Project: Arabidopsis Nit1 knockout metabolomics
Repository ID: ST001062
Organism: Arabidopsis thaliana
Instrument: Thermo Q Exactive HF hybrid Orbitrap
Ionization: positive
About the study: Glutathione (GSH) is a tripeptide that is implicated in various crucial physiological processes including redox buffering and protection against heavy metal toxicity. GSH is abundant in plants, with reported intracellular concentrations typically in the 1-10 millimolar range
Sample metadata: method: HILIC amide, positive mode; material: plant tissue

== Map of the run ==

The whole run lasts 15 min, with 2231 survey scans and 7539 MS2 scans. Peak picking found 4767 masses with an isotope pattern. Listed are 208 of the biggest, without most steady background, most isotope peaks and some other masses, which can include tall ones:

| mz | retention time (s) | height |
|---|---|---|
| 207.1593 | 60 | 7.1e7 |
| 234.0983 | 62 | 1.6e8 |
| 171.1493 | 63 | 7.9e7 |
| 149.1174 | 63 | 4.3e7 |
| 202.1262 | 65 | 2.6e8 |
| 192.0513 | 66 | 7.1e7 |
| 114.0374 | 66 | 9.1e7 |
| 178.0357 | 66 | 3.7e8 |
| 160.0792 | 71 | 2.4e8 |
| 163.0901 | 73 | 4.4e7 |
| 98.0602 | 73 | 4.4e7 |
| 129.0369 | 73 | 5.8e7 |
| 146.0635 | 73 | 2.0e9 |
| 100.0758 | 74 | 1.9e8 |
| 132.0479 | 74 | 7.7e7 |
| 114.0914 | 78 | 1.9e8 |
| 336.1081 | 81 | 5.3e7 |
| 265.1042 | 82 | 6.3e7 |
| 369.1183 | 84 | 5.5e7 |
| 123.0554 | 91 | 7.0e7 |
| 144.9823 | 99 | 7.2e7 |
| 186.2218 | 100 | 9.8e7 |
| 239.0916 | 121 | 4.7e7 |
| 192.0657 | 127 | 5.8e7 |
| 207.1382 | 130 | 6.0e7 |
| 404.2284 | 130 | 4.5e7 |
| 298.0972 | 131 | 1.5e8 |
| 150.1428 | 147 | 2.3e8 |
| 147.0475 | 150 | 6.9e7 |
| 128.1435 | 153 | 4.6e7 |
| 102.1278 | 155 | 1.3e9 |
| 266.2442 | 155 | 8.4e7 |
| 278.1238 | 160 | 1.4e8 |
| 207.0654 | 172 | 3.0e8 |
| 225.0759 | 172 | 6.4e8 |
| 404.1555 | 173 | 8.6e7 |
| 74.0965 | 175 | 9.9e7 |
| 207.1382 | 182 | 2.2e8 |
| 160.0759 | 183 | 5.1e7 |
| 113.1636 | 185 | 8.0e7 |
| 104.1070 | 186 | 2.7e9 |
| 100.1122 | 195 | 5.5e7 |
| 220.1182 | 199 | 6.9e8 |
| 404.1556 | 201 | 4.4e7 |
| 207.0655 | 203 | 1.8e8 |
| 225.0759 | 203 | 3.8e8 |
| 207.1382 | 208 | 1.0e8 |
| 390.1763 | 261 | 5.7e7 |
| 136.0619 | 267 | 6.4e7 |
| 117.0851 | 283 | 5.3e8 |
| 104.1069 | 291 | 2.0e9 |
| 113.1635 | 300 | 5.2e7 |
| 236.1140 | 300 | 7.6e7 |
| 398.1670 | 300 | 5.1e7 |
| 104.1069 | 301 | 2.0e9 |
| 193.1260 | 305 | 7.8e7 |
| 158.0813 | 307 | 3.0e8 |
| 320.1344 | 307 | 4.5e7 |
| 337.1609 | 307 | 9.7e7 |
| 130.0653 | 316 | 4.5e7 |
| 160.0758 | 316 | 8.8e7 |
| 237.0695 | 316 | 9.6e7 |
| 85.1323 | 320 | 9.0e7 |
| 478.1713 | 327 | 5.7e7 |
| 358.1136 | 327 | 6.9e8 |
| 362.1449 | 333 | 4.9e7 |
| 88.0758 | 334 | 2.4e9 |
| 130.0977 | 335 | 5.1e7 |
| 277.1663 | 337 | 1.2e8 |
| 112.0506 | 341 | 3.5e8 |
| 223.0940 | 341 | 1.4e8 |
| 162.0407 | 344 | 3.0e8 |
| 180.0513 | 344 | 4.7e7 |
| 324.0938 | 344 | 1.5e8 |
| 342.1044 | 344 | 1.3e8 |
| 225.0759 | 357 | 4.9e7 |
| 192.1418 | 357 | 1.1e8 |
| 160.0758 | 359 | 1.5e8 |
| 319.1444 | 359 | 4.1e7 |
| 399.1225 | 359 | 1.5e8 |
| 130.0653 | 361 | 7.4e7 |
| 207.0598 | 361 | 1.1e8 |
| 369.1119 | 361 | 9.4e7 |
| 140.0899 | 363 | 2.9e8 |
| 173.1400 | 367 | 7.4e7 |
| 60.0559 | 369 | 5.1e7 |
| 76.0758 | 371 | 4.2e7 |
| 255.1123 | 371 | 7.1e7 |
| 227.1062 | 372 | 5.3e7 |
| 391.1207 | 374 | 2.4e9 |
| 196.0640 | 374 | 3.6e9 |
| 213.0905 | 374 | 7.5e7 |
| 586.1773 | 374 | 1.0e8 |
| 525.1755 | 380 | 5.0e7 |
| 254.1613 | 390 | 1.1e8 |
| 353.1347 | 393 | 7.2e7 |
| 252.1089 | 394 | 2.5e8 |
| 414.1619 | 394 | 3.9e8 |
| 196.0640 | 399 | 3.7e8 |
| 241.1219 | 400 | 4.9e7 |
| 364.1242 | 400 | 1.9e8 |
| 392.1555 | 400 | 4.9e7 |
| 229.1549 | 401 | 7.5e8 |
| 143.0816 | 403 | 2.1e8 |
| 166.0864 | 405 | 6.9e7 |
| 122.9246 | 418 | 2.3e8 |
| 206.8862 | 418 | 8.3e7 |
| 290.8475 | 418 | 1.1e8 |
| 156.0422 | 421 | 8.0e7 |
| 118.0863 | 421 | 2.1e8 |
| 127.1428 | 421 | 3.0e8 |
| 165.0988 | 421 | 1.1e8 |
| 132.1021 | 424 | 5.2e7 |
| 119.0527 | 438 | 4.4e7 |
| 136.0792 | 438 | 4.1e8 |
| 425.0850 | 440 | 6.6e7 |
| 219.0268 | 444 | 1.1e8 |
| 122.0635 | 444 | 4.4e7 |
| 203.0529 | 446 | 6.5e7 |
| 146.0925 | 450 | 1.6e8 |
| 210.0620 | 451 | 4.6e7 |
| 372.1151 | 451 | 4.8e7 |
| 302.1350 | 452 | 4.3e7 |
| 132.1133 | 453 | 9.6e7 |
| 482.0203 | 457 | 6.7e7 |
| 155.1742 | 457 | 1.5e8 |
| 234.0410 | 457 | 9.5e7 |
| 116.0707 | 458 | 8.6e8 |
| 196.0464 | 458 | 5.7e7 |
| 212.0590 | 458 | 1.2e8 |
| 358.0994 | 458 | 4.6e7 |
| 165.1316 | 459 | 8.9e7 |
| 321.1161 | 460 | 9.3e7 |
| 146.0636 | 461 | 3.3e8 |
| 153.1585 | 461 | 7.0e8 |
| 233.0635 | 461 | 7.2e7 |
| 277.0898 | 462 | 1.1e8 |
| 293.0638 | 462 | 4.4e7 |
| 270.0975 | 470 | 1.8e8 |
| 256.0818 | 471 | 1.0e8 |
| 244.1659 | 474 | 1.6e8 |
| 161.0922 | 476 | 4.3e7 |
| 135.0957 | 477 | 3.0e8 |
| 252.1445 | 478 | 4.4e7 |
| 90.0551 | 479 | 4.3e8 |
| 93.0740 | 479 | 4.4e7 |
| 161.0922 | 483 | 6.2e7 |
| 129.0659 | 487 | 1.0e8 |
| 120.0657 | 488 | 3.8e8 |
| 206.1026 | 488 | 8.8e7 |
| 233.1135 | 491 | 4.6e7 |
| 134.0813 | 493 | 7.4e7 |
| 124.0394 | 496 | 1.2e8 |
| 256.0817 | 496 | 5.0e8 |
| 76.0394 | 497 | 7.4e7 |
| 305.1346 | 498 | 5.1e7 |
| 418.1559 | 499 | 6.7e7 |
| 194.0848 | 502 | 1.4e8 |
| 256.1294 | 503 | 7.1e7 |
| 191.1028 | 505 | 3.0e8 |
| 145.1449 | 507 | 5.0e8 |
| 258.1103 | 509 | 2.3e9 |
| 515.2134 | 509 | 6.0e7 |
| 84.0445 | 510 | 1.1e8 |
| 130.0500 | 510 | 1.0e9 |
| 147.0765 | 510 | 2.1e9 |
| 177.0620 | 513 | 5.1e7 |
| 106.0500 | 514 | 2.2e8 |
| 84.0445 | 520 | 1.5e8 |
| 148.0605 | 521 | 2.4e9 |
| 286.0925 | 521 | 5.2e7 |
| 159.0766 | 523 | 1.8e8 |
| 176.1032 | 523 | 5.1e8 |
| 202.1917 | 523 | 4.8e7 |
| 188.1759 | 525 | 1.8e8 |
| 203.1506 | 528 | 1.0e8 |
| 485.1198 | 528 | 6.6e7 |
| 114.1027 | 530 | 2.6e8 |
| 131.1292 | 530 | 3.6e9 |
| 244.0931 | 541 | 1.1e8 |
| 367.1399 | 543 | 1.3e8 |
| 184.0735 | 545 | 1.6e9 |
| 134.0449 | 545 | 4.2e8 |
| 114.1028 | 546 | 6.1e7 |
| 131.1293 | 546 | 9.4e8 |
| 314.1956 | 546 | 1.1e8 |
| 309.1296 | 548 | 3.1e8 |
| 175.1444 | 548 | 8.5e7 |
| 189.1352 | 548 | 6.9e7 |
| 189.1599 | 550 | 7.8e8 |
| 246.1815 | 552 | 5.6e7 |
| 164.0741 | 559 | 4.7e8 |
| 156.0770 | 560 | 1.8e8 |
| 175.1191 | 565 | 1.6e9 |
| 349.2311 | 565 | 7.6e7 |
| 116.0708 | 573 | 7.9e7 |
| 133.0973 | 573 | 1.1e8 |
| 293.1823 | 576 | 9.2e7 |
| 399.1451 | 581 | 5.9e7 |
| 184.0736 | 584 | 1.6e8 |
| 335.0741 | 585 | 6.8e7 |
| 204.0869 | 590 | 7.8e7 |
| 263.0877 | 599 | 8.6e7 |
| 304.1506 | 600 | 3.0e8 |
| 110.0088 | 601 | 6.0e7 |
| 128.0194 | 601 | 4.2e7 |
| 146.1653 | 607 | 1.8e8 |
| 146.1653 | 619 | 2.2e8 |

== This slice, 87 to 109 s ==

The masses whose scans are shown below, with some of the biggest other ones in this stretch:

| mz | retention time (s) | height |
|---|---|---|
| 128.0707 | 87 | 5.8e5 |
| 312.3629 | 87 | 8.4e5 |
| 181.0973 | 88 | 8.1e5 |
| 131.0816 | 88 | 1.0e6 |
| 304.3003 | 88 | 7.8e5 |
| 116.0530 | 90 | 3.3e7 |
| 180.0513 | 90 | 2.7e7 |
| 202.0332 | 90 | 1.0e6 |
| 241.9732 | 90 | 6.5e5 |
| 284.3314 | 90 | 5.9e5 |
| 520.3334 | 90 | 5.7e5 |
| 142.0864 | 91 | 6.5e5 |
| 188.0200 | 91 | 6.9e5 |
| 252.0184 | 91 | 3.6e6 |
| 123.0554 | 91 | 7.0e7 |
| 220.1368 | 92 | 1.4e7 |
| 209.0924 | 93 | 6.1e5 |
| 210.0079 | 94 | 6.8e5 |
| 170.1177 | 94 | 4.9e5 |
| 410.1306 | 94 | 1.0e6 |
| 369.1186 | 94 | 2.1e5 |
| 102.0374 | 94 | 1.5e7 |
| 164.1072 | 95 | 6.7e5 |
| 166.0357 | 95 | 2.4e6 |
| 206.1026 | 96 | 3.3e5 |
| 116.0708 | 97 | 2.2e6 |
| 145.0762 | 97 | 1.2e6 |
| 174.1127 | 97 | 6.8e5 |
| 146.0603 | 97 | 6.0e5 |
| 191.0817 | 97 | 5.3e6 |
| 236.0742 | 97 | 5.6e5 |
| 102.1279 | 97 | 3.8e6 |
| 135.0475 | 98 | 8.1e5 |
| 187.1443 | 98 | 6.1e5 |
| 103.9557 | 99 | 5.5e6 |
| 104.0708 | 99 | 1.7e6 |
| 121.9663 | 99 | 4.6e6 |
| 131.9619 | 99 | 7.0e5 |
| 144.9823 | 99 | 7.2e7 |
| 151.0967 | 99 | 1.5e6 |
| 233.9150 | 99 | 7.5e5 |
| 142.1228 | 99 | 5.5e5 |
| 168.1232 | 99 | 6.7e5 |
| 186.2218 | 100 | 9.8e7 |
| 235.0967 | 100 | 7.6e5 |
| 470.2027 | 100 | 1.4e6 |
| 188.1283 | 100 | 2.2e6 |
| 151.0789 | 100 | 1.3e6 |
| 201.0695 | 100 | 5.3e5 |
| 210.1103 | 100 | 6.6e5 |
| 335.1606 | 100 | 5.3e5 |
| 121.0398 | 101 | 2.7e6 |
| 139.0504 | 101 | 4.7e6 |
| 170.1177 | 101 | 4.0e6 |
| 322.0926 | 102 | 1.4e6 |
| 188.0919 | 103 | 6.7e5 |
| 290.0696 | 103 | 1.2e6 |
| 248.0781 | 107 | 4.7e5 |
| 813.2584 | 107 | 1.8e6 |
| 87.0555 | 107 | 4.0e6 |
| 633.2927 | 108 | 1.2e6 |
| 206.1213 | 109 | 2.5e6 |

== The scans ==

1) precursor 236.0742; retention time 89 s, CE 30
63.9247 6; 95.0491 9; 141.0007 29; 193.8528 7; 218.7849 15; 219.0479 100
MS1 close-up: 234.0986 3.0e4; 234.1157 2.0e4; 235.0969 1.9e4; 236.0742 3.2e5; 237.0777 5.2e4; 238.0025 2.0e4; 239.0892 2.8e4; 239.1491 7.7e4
Diphenylsulfone, O=S(=O)(c1ccccc1)c1ccccc1; C12H10O2S, [M+NH4]+. No standard was run. Confidence 0.94. Class: Benzene and substituted derivatives.
Fragment ions: 219.0479 C12H11O2S+ | 141.0007 C6H5O2S+ | 95.0491 C6H7O+
Possible structures for C12H10O2S [M+NH4]+ (probability): Diphenylsulfone, O=S(=O)(c1ccccc1)c1ccccc1 (0.94) | not listed (0.06)

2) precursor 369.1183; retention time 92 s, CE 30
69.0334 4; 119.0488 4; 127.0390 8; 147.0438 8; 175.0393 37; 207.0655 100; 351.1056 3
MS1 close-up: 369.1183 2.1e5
The ion is C17H21O9+. Confidence 1.00. Class: Cinnamic acids and derivatives.
Fragment ions: 207.0655 C11H11O4+ | 175.0393 C10H7O3+ | 147.0438 C9H7O2+ | 127.0390 C6H7O3+ | 119.0488 C8H7O+ | 69.0334 C4H5O+

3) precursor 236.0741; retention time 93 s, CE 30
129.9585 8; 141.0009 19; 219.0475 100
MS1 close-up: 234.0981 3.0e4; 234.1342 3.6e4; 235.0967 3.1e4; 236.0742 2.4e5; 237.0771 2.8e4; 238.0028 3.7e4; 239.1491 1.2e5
The ion is C12H14NO2S+. Confidence 0.91.
Fragment ions: 219.0475 C12H11O2S+ | 141.0009 C6H5O2S+

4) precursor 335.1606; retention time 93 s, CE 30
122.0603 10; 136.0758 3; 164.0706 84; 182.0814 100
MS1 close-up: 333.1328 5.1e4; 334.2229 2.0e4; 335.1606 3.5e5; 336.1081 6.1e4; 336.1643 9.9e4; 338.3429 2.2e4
The ion is C17H23N2O5+. Confidence 0.97.
Fragment ions: 182.0814 C9H12NO3+ | 164.0706 C9H10NO2+ | 122.0603 C7H8NO+
Possible structures for C17H22N2O5 [M+H]+ (probability): CC(=O)c1c(C)[nH]c(C(=O)N2CC3COCCC3(C(=O)O)C2)c1C (0.34) | not listed (0.66)

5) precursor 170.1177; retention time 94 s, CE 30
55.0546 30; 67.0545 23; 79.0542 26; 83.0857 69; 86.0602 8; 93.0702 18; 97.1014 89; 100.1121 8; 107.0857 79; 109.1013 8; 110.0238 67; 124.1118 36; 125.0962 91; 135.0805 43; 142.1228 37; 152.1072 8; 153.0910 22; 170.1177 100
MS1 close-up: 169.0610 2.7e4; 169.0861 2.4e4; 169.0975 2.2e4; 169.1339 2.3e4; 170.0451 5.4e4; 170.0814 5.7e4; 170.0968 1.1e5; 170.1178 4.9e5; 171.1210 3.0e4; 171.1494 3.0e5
The ion is C9H16NO2+. Confidence 1.00.
Fragment ions: 170.1177 C9H16NO2+ (precursor) | 153.0910 C9H13O2+ | 152.1072 C9H14NO+ | 142.1228 C8H16NO+ | 135.0805 C9H11O+ | 125.0962 C8H13O+ | 124.1118 C8H14N+ | 109.1013 C8H13+ | 107.0857 C8H11+ | 100.1121 C6H14N+ | 97.1014 C7H13+ | 93.0702 C7H9+ | 86.0602 C4H8NO+ | 83.0857 C6H11+ | 79.0542 C6H7+ | 67.0545 C5H7+ | 55.0546 C4H7+

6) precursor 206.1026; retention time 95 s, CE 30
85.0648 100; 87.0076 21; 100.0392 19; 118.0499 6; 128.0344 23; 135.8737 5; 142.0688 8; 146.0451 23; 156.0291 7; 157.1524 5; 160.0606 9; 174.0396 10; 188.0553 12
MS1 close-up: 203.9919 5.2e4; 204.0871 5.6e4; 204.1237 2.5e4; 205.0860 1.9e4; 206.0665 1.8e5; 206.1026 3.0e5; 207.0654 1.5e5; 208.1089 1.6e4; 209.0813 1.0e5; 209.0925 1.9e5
Tentative composition C8H16NO5+. Confidence 0.85.
Fragment ions: 160.0606 C6H10NO4+ | 146.0451 C5H8NO4+ | 128.0344 C5H6NO3+ | 118.0499 C4H8NO3+ | 100.0392 C4H6NO2+ | 87.0076 C3H3O3+ | 85.0648 C5H9O+

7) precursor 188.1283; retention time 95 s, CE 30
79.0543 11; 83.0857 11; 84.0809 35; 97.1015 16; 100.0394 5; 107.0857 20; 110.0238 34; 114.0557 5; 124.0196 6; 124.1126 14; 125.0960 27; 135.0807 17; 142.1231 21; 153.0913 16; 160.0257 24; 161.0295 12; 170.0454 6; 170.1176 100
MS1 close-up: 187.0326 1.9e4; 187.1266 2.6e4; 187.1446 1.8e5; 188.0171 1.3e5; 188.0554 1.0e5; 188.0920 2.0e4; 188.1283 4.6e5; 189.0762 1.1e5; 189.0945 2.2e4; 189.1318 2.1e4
C9H18NO3+; most likely C9H17NO3 as [M+H]+. No structure assigned. Confidence 0.93.
Fragment ions: 170.1176 C9H16NO2+ | 153.0913 C9H13O2+ | 142.1231 C8H16NO+ | 135.0807 C9H11O+ | 125.0960 C8H13O+ | 124.1126 C8H14N+ | 114.0557 C5H8NO2+ | 107.0857 C8H11+ | 100.0394 C4H6NO2+ | 97.1015 C7H13+ | 84.0809 C5H10N+ | 83.0857 C6H11+ | 79.0543 C6H7+
Possible structures for C9H17NO3 [M+H]+ (probability): 9-amino-9-oxononanoic acid, NC(=O)CCCCCCCC(=O)O (0.33) | 8-amino-7-oxononanoic acid, CC(N)C(=O)CCCCCC(=O)O (0.07) | 8-amino-2-methyl-8-oxooctanoic acid, CC(CCCCCC(N)=O)C(=O)O (0.05) | not listed (0.55)

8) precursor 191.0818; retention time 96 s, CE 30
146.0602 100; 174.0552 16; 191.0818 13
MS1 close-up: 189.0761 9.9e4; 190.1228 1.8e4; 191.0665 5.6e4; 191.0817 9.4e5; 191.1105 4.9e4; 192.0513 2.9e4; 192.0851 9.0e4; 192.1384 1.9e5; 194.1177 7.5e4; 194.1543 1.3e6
The ion is C10H11N2O2+. Confidence 1.00. Class: Indoles and derivatives.
Fragment ions: 191.0818 C10H11N2O2+ (precursor) | 174.0552 C10H8NO2+ | 146.0602 C9H8NO+

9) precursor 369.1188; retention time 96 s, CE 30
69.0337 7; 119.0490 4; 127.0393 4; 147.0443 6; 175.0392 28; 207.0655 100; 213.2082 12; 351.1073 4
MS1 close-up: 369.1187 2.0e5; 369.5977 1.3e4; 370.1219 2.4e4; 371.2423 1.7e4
The ion is C17H21O9+. Confidence 1.00.
Fragment ions: 351.1073 C17H19O8+ | 207.0655 C11H11O4+ | 175.0392 C10H7O3+ | 147.0443 C9H7O2+ | 127.0393 C6H7O3+ | 119.0490 C8H7O+ | 69.0337 C4H5O+

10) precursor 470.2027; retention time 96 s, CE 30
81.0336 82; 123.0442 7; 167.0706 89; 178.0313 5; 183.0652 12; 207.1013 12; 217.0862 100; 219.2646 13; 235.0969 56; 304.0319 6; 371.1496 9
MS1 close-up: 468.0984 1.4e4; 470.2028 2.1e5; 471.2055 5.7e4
C22H32NO10+; most likely C22H28O10 as [M+NH4]+. No structure assigned. Confidence 0.97.
Fragment ions: 371.1496 C21H23O6+ | 235.0969 C13H15O4+ | 217.0862 C13H13O3+ | 207.1013 C12H15O3+ | 183.0652 C9H11O4+ | 167.0706 C9H11O3+ | 123.0442 C7H7O2+ | 81.0336 C5H5O+

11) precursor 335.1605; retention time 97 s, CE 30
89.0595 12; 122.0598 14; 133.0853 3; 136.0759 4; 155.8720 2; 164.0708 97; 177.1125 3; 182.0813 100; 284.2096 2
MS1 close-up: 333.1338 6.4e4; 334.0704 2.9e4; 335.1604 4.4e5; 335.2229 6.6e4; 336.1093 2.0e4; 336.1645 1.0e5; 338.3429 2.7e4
The ion is C17H23N2O5+. Confidence 0.97.
Fragment ions: 182.0813 C9H12NO3+ | 164.0708 C9H10NO2+ | 136.0759 C8H10NO+ | 122.0598 C7H8NO+
Possible structures for C17H22N2O5 [M+H]+ (probability): CC(=O)c1c(C)[nH]c(C(=O)N2CC3COCCC3(C(=O)O)C2)c1C (0.34) | not listed (0.66)

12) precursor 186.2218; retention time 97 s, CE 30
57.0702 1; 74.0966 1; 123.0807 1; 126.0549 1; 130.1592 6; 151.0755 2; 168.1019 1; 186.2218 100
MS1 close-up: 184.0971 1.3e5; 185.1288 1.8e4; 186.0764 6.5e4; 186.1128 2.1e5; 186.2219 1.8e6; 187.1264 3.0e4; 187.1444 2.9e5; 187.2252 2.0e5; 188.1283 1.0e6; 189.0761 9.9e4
The ion is C12H28N+. Confidence 1.00. Class: Organonitrogen compounds.
Fragment ions: 186.2218 C12H28N+ (precursor) | 130.1592 C8H20N+ | 74.0966 C4H12N+ | 57.0702 C4H9+

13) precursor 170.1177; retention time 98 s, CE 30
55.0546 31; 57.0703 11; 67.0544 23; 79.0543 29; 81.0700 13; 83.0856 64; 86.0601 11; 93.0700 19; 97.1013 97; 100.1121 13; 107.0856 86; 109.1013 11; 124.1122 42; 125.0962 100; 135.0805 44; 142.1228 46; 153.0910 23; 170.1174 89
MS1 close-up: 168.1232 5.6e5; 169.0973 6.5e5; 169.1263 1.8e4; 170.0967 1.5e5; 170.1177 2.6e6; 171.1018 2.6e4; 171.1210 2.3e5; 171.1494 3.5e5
The ion is C9H16NO2+. Confidence 1.00.
Fragment ions: 170.1174 C9H16NO2+ (precursor) | 153.0910 C9H13O2+ | 142.1228 C8H16NO+ | 135.0805 C9H11O+ | 125.0962 C8H13O+ | 124.1122 C8H14N+ | 109.1013 C8H13+ | 107.0856 C8H11+ | 100.1121 C6H14N+ | 97.1013 C7H13+ | 93.0700 C7H9+ | 86.0601 C4H8NO+ | 83.0856 C6H11+ | 81.0700 C6H9+ | 79.0543 C6H7+ | 67.0544 C5H7+ | 57.0703 C4H9+ | 55.0546 C4H7+

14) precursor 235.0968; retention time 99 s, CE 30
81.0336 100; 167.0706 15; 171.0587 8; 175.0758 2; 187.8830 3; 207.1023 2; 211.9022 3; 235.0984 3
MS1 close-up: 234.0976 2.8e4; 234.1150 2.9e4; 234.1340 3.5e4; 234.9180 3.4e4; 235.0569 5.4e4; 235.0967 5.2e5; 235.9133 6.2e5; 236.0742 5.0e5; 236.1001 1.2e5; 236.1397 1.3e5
Elutes with scan 10, which has this ion among its fragments, so it may be a piece formed before the scan. Going by this scan only: The ion is C13H15O4+. Confidence 1.00.
Fragment ions: 235.0984 C13H15O4+ (precursor) | 167.0706 C9H11O3+ | 81.0336 C5H5O+

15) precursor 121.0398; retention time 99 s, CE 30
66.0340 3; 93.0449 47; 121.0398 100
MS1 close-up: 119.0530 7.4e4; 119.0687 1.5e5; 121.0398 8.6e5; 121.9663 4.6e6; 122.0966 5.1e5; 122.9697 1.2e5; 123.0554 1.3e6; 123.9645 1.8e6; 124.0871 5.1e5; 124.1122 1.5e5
The ion is C6H5N2O+. Confidence 1.00.
Fragment ions: 121.0398 C6H5N2O+ (precursor) | 93.0449 C5H5N2+ | 66.0340 C4H4N+
Possible structures for C6H4N2O [M+H]+ (probability): 2-formylpyrrole-1-carbonitrile, N#Cn1cccc1C=O (0.04) | pyrrolo[1,2-a]imidazol-5-one, O=C1C=Cc2nccn21 (0.04) | 5-formyl-1H-pyrrole-2-carbonitrile, N#Cc1ccc(C=O)[nH]1 (0.04) | not listed (0.88)

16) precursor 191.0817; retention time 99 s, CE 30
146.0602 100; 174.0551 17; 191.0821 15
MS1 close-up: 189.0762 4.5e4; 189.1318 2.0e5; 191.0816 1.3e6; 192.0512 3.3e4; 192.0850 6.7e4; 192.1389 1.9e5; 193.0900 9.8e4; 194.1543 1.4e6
The ion is C10H11N2O2+. Confidence 1.00.
Fragment ions: 191.0821 C10H11N2O2+ (precursor) | 174.0551 C10H8NO2+ | 146.0602 C9H8NO+

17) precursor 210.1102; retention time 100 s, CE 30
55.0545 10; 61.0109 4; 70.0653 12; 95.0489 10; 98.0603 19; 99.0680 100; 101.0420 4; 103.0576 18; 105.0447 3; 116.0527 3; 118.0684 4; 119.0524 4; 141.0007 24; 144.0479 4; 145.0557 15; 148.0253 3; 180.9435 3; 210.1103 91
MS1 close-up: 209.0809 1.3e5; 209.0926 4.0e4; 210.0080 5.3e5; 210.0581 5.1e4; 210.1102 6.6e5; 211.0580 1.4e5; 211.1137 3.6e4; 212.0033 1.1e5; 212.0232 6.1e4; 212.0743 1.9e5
The ion is C9H17NNaO3+. This ion alone may not settle the call. Confidence 0.91.
Fragment ions: 210.1103 C9H17NNaO3+ (precursor) | 98.0603 C5H8NO+ | 95.0489 C6H7O+ | 70.0653 C4H8N+ | 55.0545 C4H7+

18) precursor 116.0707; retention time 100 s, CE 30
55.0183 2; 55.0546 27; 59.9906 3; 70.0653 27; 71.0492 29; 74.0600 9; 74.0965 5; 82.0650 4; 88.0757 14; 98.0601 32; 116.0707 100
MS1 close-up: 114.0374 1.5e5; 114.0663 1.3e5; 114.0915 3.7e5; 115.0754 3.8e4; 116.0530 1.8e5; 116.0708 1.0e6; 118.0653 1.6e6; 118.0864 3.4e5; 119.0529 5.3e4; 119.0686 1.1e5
C5H10NO2+; most likely C5H9NO2 as [M+H]+. No structure assigned. Confidence 0.94.
Fragment ions: 116.0707 C5H10NO2+ (precursor) | 98.0601 C5H8NO+ | 88.0757 C4H10NO+ | 74.0600 C3H8NO+ | 71.0492 C4H7O+ | 70.0653 C4H8N+ | 55.0546 C4H7+ | 55.0183 C3H3O+
Possible structures for C5H9NO2 [M+H]+ (probability): 3-hydroxypiperidin-2-one, O=C1NCCCC1O (0.10) | 1-hydroxy-3-methylpyrrolidin-2-one, CC1CCN(O)C1=O (0.03) | not listed (0.87)

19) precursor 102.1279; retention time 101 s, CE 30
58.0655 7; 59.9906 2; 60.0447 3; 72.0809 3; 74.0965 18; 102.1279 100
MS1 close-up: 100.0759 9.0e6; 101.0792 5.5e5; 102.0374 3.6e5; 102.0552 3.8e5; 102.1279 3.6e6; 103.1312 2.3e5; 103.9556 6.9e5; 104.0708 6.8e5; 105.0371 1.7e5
C6H16N+; most likely C6H15N as [M+H]+. No structure assigned. Confidence 0.90. Class: Organonitrogen compounds.
Fragment ions: 102.1279 C6H16N+ (precursor) | 74.0965 C4H12N+ | 72.0809 C4H10N+ | 58.0655 C3H8N+
Possible structures for C6H15N [M+H]+ (probability): Triethylamine, CCN(CC)CC (0.45) | not listed (0.55)

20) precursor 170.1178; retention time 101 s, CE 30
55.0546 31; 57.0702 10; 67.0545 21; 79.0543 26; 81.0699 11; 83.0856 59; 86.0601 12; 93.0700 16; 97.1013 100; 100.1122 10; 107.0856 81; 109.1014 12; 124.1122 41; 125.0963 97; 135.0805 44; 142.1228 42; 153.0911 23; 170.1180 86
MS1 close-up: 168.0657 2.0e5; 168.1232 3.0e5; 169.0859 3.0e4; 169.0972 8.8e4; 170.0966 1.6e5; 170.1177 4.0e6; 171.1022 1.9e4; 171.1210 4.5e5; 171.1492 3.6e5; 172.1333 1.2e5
The ion is C9H16NO2+. Confidence 1.00.
Fragment ions: 170.1180 C9H16NO2+ (precursor) | 153.0911 C9H13O2+ | 142.1228 C8H16NO+ | 135.0805 C9H11O+ | 125.0963 C8H13O+ | 124.1122 C8H14N+ | 109.1014 C8H13+ | 107.0856 C8H11+ | 100.1122 C6H14N+ | 97.1013 C7H13+ | 93.0700 C7H9+ | 86.0601 C4H8NO+ | 83.0856 C6H11+ | 81.0699 C6H9+ | 79.0543 C6H7+ | 67.0545 C5H7+ | 57.0702 C4H9+ | 55.0546 C4H7+

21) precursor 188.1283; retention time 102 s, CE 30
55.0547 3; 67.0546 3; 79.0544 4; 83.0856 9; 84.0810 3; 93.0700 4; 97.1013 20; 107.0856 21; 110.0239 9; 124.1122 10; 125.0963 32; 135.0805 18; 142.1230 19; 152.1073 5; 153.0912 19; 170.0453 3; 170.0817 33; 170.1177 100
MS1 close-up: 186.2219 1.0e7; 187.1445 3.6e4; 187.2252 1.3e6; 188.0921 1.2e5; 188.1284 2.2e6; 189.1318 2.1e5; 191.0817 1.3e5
C9H18NO3+; most likely C9H17NO3 as [M+H]+. No structure assigned. Confidence 0.96. Class: Fatty Acyls.
Fragment ions: 170.1177 C9H16NO2+ | 153.0912 C9H13O2+ | 152.1073 C9H14NO+ | 142.1230 C8H16NO+ | 135.0805 C9H11O+ | 125.0963 C8H13O+ | 124.1122 C8H14N+ | 107.0856 C8H11+ | 97.1013 C7H13+ | 83.0856 C6H11+ | 79.0544 C6H7+
Possible structures for C9H17NO3 [M+H]+ (probability): 9-amino-9-oxononanoic acid, NC(=O)CCCCCCCC(=O)O (0.35) | 8-amino-7-oxononanoic acid, CC(N)C(=O)CCCCCC(=O)O (0.07) | 8-amino-2-methyl-8-oxooctanoic acid, CC(CCCCCC(N)=O)C(=O)O (0.05) | not listed (0.53)

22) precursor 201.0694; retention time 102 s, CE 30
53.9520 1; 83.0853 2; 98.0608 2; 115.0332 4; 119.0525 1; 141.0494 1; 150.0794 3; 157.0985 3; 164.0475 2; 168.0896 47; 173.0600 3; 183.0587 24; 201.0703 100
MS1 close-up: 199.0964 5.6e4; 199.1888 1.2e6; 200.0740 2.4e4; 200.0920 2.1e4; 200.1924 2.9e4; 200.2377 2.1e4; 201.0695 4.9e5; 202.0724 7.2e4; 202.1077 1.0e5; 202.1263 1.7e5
Precursor loses H2O to 183.0587. Candidate ion formulas, none certain: C8H13N2O2S+, score 0.88. The first would be C8H12N2O2S as [M+H]+. Under C8H13N2O2S+: fragments: 183.0587 C8H11N2OS+, 115.0332 C4H7N2S+. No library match.

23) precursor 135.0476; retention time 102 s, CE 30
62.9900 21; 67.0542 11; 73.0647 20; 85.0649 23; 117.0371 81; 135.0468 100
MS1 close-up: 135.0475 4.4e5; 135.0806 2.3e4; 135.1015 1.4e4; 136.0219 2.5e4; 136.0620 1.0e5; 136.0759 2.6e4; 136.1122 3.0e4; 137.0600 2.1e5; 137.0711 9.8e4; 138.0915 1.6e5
C5H11O2S+; most likely C5H10O2S as [M+H]+. No structure assigned. Confidence 0.82.
Fragment ions: 135.0468 C5H11O2S+ (precursor) | 117.0371 C5H9OS+ | 85.0649 C5H9O+ | 73.0647 C4H9O+ | 67.0542 C5H7+ | 62.9900 CH3OS+

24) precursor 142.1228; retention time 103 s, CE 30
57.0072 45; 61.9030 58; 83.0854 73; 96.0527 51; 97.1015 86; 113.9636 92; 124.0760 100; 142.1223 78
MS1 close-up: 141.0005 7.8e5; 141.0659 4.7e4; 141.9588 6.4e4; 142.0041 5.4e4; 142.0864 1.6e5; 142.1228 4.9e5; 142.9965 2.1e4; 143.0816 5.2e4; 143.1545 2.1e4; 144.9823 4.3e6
The ion is C8H16NO+.

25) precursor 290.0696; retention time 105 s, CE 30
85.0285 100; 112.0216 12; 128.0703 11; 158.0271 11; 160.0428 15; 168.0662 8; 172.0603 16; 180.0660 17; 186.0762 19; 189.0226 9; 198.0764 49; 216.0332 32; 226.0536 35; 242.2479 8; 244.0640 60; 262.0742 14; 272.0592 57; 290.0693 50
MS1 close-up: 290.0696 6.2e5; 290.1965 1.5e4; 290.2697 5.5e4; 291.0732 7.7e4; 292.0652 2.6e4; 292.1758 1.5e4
C11H16NO6S+; most likely C11H15NO6S as [M+H]+. No structure assigned. Confidence 0.88. Class: Carboxylic acids and derivatives.
Fragment ions: 290.0693 C11H16NO6S+ (precursor) | 272.0592 C11H14NO5S+ | 262.0742 C10H16NO5S+ | 244.0640 C10H14NO4S+ | 226.0536 C10H12NO3S+ | 216.0332 C8H10NO4S+ | 198.0764 C9H12NO4+ | 189.0226 C7H9O4S+ | 186.0762 C8H12NO4+ | 180.0660 C9H10NO3+ | 172.0603 C7H10NO4+ | 168.0662 C8H10NO3+ | 160.0428 C6H10NO2S+ | 158.0271 C6H8NO2S+ | 128.0703 C6H10NO2+ | 112.0216 C5H6NS+ | 85.0285 C4H5O2+

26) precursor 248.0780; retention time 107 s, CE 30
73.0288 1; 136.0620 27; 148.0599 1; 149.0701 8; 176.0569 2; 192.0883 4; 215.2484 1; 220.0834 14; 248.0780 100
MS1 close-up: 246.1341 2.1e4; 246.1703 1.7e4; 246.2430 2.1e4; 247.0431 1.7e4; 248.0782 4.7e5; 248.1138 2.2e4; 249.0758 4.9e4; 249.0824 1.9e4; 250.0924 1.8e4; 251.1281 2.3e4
C10H10N5O3+; most likely C10H9N5O3 as [M+H]+. No structure assigned. Confidence 0.73.
Fragment ions: 248.0780 C10H10N5O3+ (precursor) | 220.0834 C9H10N5O2+ | 192.0883 C8H10N5O+ | 176.0569 C7H6N5O+ | 149.0701 C6H7N5+• | 136.0620 C5H6N5+

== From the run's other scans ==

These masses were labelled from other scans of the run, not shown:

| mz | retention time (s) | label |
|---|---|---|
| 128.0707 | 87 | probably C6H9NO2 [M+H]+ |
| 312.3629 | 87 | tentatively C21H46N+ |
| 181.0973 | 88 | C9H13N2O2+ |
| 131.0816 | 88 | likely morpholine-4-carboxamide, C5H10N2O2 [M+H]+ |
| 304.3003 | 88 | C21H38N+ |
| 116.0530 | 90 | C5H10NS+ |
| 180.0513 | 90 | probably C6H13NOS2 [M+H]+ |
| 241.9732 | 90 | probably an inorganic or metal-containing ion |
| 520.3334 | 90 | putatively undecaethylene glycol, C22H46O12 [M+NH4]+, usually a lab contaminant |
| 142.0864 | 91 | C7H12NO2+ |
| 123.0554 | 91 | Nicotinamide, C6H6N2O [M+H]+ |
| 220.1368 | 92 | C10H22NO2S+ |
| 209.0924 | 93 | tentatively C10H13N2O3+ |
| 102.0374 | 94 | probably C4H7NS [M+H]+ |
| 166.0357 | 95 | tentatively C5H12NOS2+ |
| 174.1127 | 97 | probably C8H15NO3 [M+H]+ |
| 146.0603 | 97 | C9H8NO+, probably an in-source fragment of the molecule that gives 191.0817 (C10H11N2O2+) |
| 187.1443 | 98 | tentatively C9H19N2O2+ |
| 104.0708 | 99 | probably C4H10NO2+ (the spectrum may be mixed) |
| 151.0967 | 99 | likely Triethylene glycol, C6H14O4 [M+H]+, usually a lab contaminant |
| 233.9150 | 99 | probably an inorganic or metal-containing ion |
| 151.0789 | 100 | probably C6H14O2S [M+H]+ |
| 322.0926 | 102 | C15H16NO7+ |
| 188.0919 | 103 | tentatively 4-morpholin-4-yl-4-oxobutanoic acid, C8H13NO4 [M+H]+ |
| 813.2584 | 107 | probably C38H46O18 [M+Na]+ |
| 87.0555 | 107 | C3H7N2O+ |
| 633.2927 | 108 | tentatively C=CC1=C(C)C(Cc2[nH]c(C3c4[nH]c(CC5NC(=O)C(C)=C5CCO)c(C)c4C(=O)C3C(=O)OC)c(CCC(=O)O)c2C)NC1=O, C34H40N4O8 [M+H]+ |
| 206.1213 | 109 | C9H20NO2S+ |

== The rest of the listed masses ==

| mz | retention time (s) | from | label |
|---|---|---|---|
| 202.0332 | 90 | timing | probably [M+Na]+ of the molecule that gives 180.0513 (C6H13NOS2) |
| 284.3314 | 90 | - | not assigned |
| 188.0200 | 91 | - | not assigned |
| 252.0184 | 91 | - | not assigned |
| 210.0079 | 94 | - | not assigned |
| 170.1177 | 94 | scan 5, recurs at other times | C9H16NO2+ (perhaps background, or a peak's tail) |
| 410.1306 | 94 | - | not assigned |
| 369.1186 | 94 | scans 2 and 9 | C17H21O9+ |
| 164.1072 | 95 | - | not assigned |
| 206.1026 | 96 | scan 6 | tentatively C8H16NO5+ |
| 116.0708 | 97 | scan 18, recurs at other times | probably C5H9NO2 [M+H]+ (perhaps background, or a peak's tail) |
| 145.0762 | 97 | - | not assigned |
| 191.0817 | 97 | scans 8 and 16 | C10H11N2O2+ |
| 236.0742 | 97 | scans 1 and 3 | Diphenylsulfone, C12H10O2S [M+NH4]+, usually a lab contaminant |
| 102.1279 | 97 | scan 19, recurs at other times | probably C6H15N [M+H]+ (perhaps background, or a peak's tail) |
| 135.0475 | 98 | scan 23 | probably C5H10O2S [M+H]+ |
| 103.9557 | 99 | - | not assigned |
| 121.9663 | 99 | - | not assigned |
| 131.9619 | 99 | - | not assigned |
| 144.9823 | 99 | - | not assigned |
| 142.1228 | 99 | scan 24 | probably C8H16NO+ |
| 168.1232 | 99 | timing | probably [M+NH4]+ of the molecule that gives 151.0967 (likely Triethylene glycol), usually a lab contaminant |
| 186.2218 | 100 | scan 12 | C12H28N+ |
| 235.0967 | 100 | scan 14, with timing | C13H15O4+, probably an in-source fragment of the molecule that gives 470.2027 (C22H28O10) |
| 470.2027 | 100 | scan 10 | probably C22H28O10 [M+NH4]+ |
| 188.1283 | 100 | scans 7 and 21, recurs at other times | probably C9H17NO3 [M+H]+ (perhaps background, or a peak's tail) |
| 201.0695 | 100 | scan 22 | not assigned |
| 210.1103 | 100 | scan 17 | probably C9H17NNaO3+ |
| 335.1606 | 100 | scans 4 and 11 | C17H23N2O5+ |
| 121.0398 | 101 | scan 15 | C6H5N2O+ |
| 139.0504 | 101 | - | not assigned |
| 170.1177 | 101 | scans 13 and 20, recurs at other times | C9H16NO2+ (perhaps background, or a peak's tail) |
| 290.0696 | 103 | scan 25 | probably C11H15NO6S [M+H]+ |
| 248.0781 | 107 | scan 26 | probably C10H9N5O3 [M+H]+ |

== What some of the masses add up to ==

- At 90 s, 2 masses probably come from one molecule, C6H13NOS2: 180.0513 [M+H]+ and 202.0332 [M+Na]+.
- At 99 s, 2 masses probably come from one molecule, likely Triethylene glycol (C6H14O4), usually a lab contaminant: 151.0967 [M+H]+ and 168.1232 [M+NH4]+.
- At 100 s, 2 masses probably come from one molecule, C22H28O10: 470.2027 [M+NH4]+ and 235.0967 fragment.